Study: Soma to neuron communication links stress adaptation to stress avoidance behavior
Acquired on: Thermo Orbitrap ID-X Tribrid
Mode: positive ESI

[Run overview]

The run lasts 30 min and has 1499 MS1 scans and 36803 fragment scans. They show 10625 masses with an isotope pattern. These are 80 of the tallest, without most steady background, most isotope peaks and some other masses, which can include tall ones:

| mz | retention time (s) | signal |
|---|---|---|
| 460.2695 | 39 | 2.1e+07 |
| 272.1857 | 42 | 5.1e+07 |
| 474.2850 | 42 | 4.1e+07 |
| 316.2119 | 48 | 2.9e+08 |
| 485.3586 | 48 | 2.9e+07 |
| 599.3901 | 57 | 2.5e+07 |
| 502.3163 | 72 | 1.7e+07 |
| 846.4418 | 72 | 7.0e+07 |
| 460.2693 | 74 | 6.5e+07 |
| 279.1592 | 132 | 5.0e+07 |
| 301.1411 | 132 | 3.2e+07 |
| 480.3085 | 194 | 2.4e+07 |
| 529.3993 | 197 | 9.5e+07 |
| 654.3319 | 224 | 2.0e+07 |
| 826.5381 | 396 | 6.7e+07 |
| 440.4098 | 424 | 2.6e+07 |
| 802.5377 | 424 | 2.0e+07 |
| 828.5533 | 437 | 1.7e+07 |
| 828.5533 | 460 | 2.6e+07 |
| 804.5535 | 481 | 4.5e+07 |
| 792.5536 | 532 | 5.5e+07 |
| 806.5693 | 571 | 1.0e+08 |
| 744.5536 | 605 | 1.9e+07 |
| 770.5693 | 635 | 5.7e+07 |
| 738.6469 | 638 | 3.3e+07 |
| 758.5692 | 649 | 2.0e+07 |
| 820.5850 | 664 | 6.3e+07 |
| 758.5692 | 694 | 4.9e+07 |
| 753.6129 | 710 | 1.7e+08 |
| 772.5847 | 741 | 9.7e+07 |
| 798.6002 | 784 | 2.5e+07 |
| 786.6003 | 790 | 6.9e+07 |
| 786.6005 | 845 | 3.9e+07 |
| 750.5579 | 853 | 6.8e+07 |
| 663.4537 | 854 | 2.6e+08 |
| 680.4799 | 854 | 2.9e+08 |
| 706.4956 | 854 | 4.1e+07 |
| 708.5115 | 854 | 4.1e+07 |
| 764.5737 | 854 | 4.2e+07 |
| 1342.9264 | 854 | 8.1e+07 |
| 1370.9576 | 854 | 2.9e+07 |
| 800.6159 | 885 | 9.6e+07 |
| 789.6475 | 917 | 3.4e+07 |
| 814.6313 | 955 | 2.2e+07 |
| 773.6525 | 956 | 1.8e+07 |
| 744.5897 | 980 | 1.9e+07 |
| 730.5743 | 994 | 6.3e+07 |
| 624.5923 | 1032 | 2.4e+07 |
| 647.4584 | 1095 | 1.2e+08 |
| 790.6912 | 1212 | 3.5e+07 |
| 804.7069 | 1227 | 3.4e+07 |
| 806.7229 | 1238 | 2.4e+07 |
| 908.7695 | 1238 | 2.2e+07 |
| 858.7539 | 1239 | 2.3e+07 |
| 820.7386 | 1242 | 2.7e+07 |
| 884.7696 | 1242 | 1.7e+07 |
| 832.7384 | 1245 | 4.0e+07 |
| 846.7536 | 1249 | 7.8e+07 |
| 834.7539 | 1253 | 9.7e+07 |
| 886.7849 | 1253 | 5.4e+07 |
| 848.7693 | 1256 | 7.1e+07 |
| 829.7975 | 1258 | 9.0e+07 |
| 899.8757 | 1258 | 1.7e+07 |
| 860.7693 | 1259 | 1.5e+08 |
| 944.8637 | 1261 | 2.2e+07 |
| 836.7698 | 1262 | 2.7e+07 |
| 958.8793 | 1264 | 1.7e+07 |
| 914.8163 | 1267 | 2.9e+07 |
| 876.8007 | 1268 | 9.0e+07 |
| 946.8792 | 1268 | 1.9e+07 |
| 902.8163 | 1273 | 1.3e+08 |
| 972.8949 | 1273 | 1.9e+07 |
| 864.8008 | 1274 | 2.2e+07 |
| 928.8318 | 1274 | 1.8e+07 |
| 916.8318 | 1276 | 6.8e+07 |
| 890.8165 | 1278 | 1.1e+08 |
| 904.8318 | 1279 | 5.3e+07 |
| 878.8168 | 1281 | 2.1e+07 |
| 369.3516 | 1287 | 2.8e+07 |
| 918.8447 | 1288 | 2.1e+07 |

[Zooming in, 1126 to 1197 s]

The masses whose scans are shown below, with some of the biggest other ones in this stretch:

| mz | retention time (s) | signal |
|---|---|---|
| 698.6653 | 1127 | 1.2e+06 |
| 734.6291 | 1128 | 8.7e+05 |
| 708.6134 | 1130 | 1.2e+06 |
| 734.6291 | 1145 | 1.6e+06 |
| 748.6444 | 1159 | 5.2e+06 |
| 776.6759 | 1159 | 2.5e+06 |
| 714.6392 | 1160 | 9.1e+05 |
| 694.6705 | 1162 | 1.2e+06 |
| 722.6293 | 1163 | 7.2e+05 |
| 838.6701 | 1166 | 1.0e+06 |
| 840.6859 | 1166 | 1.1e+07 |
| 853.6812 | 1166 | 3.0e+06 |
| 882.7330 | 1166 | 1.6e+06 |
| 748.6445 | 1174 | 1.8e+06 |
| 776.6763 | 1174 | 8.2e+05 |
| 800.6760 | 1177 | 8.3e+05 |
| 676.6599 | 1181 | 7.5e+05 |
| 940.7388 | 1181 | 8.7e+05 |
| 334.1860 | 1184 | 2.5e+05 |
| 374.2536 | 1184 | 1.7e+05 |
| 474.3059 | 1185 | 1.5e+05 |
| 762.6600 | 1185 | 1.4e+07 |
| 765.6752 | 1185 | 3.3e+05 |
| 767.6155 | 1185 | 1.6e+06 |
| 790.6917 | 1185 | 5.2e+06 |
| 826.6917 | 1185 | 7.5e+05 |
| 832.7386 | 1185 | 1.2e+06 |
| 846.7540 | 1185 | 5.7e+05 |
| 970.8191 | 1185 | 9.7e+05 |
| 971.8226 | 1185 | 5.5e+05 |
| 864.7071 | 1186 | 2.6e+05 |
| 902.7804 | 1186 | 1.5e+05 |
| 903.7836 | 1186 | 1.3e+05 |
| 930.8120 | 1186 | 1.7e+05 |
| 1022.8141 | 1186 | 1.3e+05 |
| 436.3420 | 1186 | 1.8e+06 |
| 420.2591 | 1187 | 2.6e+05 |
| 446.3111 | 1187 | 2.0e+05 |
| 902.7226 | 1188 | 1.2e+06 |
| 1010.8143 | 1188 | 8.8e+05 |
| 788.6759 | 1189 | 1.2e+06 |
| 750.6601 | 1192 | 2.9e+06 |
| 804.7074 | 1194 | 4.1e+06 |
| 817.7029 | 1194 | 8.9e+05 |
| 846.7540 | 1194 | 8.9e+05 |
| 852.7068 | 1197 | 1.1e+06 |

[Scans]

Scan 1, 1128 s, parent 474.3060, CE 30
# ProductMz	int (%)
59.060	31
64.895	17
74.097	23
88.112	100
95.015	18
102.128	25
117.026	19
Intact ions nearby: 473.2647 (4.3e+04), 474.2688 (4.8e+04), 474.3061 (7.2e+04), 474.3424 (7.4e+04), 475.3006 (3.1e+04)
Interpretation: Small ions: 102.128 C6H16N+, 88.112 C5H14N+, 74.097 C4H12N+, 59.060 C2H7N2+. The spectrum may be mixed.

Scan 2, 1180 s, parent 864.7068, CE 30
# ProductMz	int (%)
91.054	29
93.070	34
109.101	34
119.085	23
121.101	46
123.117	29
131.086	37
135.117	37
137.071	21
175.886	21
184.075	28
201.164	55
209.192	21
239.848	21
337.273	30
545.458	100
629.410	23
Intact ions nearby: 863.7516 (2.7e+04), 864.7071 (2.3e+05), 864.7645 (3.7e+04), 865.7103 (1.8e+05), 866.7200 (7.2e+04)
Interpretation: Ion formula C55H94NO6+; adduct and structure open. Class: Glycerolipids.
Annotated peaks: 91.054: C7H7+; 93.070: C7H9+; 109.101: C8H13+; 119.085: C9H11+; 121.101: C9H13+; 123.117: C9H15+; 131.086: C10H11+; 135.117: C10H15+; 201.164: C15H21+; 337.273: C21H37O3+; 545.458: C38H59NO+•

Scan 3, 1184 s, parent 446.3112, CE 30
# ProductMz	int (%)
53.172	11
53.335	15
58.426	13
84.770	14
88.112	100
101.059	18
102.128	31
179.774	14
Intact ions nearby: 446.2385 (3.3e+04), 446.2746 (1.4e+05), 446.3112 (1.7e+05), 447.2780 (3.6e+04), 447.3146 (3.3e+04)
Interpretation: Ion formula probably C23H44NO7+. A better scan would help confirm this. The spectrum may be mixed.
Annotated peaks: 88.112: C5H14N+; 101.059: C5H9O2+; 102.128: C6H16N+

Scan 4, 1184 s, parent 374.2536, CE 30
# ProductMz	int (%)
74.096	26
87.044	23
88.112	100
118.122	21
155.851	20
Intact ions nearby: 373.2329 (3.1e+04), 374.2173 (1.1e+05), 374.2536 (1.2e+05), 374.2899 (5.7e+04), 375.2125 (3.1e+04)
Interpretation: Ion formula probably C19H36NO6+. The spectrum may be mixed.
Annotated peaks: 74.096: C4H12N+; 87.044: C4H7O2+; 88.112: C5H14N+; 118.122: C6H16NO+

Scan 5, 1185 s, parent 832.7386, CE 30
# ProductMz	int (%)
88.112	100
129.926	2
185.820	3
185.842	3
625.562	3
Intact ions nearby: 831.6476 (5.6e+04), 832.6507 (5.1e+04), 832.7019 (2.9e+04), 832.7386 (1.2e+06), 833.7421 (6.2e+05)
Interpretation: Ion formula C52H98NO6+; adduct and structure open.

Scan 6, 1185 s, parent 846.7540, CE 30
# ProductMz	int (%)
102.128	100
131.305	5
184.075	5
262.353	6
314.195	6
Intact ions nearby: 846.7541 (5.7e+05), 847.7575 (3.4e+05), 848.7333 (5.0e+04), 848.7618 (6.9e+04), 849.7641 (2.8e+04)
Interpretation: Ion formula C53H100NO6+; adduct and structure open.
Annotated peaks: 102.128: C6H16N+; 184.075: C12H10NO+

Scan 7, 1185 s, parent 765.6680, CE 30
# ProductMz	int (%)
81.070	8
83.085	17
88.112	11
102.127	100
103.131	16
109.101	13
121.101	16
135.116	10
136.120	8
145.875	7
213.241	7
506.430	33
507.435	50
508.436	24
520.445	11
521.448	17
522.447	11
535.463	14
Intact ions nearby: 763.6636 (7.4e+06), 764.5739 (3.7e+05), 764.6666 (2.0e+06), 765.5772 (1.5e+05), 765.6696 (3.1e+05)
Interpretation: Small ions: 135.116 C10H15+, 121.101 C9H13+, 109.101 C8H13+, 102.127 C6H16N+, 88.112 C5H14N+, 83.085 C6H11+, 81.070 C6H9+.

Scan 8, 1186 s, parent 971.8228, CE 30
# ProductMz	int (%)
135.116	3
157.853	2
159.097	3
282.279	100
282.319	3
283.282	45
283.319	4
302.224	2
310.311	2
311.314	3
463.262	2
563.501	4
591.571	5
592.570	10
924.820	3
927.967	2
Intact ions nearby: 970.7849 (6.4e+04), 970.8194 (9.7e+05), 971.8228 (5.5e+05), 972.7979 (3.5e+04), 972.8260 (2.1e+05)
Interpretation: Tentatively CCCCC=CCCCCCCCC(=O)OC(COCCCCCCCCCCCCCCCCCCCCCC)COP(=O)(O)OCCNC(=O)CCCCCCCCCCCCCCC or a related isomer (C57H112NO8P, [M+H]+). Class: Glycerophospholipids. What was isolated is the M+1 isotope of that ion.

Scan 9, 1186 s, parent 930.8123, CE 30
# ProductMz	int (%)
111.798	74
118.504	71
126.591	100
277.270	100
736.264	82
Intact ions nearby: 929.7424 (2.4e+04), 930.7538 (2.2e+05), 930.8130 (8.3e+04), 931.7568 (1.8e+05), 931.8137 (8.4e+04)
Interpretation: Ion formula C58H108NO7+; adduct and structure open. A better scan would help confirm this. Much of the strong signal is not assigned to this ion. The spectrum may be mixed.

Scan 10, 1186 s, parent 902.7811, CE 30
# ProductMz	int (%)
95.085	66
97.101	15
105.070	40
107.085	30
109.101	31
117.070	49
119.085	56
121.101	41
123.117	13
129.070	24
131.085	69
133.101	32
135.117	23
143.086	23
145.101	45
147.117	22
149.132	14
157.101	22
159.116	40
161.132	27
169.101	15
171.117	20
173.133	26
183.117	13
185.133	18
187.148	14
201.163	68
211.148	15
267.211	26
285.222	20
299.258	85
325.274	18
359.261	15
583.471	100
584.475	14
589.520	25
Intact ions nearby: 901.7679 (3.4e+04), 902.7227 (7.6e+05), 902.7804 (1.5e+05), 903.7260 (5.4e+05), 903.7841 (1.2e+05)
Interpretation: Small ions: 169.101 C13H13+, 161.132 C12H17+, 159.116 C12H15+, 157.101 C12H13+, 149.132 C11H17+, 145.101 C11H13+, 135.117 C10H15+, 133.101 C10H13+, 131.085 C10H11+, 123.117 C9H15+, 121.101 C9H13+, 119.085 C9H11+, 117.070 C9H9+, 109.101 C8H13+, 107.085 C8H11+, 105.070 C8H9+, 97.101 C7H13+, 95.085 C7H11+. The spectrum may be mixed.

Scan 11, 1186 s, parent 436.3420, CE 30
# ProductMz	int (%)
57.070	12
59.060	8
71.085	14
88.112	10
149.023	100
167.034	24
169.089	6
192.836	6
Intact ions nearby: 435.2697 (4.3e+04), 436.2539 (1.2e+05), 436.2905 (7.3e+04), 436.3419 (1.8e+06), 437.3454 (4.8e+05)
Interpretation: Likely formula C26H42O4 ([M+NH4]+, ion C26H46NO4+). Class: Benzene and substituted derivatives.
Annotated peaks: 57.070: C4H9+; 71.085: C5H11+; 149.023: C8H5O3+; 167.034: C8H7O4+
Possible structures for C26H42O4 [M+NH4]+ (probability): Dinonyl phthalate, CCCCCCCCCOC(=O)c1ccccc1C(=O)OCCCCCCCCC, p=11%; Octyl decyl phthalate, CCCCCCCCCCOC(=O)c1ccccc1C(=O)OCCCCCCCC, p=5%; 1-O-heptyl 2-O-undecyl benzene-1,2-dicarboxylate, CCCCCCCCCCCOC(=O)c1ccccc1C(=O)OCCCCCCC, p=4%; bis(2-ethylheptyl) benzene-1,2-dicarboxylate, CCCCCC(CC)COC(=O)c1ccccc1C(=O)OCC(CC)CCCCC, p=3%; other, p=77%

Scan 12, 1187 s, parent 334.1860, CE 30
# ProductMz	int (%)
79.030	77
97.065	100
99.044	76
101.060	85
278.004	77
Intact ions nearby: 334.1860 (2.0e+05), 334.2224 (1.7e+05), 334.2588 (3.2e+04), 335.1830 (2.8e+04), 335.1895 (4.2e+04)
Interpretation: Ion formula probably C15H28NO7+. A better scan would help confirm this. The spectrum may be mixed.
Annotated peaks: 97.065: C6H9O+; 99.044: C5H7O2+; 101.060: C5H9O2+

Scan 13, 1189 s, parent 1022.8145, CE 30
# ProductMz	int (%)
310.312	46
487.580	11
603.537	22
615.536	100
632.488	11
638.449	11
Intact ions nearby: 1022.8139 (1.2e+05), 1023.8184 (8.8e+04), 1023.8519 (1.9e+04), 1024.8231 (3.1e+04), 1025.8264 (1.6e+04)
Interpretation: Ion formula probably C60H113NO9P+.

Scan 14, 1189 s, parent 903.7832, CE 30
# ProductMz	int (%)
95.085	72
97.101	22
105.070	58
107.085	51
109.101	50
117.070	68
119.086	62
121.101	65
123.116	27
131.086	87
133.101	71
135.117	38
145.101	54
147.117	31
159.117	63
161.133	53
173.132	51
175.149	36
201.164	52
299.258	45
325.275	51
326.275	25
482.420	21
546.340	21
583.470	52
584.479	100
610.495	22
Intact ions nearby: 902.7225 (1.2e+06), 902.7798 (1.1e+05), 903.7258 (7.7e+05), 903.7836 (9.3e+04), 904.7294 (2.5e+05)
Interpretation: Ion formula C56H104NO7+; adduct and structure open. Class: Glycerolipids. What was isolated is the M+1 isotope of that ion. The spectrum may be mixed.

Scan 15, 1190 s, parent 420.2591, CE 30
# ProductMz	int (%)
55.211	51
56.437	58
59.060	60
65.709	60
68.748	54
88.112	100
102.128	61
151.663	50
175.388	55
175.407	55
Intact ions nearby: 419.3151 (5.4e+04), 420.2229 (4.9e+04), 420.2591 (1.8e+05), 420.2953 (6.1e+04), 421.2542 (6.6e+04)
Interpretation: Ion formula probably C20H38NO8+. A better scan would help confirm this. Much of the strong signal is not assigned to this ion.

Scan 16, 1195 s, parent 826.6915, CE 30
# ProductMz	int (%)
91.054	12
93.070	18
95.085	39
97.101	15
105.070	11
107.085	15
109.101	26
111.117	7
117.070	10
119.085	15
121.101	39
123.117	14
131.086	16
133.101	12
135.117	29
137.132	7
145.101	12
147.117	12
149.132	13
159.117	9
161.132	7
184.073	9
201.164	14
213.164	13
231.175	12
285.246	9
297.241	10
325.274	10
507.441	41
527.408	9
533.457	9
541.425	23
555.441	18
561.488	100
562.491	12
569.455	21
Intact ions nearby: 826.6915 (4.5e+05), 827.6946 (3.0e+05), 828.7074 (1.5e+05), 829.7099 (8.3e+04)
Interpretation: Likely formula C52H88O6 ([M+NH4]+, ion C52H92NO6+). Class: Glycerolipids.
Annotated peaks: 91.054: C7H7+; 93.070: C7H9+; 95.085: C7H11+; 97.101: C7H13+; 105.070: C8H9+; 107.085: C8H11+; 109.101: C8H13+; 111.117: C8H15+; 117.070: C9H9+; 119.085: C9H11+; 121.101: C9H13+; 123.117: C9H15+; 131.086: C10H11+; 133.101: C10H13+; 135.117: C10H15+; 137.132: C10H17+; 145.101: C11H13+; 147.117: C11H15+; 149.132: C11H17+; 159.117: C12H15+; 161.132: C12H17+; 201.164: C15H21+; 213.164: C16H21+; 231.175: C16H23O+; 297.241: C18H33O3+; 325.274: C20H37O3+; 507.441: C32H59O4+; 527.408: C34H55O4+; 541.425: C35H57O4+; 555.441: C36H59O4+; 561.488: C36H65O4+; 569.455: C37H61O4+

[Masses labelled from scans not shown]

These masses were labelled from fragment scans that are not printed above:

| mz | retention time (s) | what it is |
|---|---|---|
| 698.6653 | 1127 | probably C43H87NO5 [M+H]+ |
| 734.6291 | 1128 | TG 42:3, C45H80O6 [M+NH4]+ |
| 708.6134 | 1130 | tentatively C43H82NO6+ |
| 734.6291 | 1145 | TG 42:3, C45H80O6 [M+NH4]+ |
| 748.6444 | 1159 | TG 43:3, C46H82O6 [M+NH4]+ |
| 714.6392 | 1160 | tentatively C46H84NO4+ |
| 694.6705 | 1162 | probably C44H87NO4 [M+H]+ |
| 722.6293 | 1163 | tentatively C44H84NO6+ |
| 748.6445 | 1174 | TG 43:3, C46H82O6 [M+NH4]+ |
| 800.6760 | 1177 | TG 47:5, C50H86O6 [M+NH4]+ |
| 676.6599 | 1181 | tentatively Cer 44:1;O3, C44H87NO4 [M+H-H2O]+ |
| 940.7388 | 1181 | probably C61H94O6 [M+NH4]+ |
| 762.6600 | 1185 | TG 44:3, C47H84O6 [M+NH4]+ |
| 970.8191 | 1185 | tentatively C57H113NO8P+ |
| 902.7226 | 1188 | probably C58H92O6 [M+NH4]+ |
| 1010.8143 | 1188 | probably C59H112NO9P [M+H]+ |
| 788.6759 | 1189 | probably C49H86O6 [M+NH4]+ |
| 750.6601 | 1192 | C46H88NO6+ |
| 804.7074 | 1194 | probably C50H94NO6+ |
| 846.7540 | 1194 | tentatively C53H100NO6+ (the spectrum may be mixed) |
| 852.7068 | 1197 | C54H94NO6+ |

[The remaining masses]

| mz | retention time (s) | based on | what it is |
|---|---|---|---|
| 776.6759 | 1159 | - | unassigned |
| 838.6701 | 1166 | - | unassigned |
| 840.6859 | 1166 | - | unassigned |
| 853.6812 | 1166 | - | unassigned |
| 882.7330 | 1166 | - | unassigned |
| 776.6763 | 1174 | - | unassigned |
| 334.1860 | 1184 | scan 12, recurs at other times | tentatively C15H28NO7+ (the spectrum may be mixed) (perhaps background, or a peak's tail) |
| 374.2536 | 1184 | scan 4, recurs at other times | tentatively C19H36NO6+ (the spectrum may be mixed) (perhaps background, or a peak's tail) |
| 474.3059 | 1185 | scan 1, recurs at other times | unassigned (perhaps background, or a peak's tail) |
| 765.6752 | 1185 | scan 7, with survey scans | probably an isotope peak of 762.6600 |
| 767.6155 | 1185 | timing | probably [M+Na]+ of the molecule that gives 762.6600 (TG 44:3) |
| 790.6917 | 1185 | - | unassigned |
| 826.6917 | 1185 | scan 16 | probably C52H88O6 [M+NH4]+ |
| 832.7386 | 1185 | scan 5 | C52H98NO6+ |
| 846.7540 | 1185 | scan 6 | C53H100NO6+ |
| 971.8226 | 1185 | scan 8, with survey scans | probably an isotope peak of 970.8191 |
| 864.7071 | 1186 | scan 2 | C55H94NO6+ |
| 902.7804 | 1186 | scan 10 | unassigned |
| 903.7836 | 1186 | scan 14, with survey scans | probably an isotope peak of 902.7804 |
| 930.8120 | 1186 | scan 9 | probably C58H108NO7+ (the spectrum may be mixed) |
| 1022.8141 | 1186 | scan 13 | tentatively C60H113NO9P+ |
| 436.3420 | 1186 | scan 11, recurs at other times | probably C26H42O4 [M+NH4]+ (perhaps background, or a peak's tail) |
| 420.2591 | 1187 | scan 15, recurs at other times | tentatively C20H38NO8+ (the spectrum may be mixed) (perhaps background, or a peak's tail) |
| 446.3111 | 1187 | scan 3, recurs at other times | tentatively C23H44NO7+ (the spectrum may be mixed) (perhaps background, or a peak's tail) |
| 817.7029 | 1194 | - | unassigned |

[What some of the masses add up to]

- At 1185 s, 2 masses probably come from one molecule, TG 44:3 (C47H84O6): 762.6600 [M+NH4]+ and 767.6155 [M+Na]+.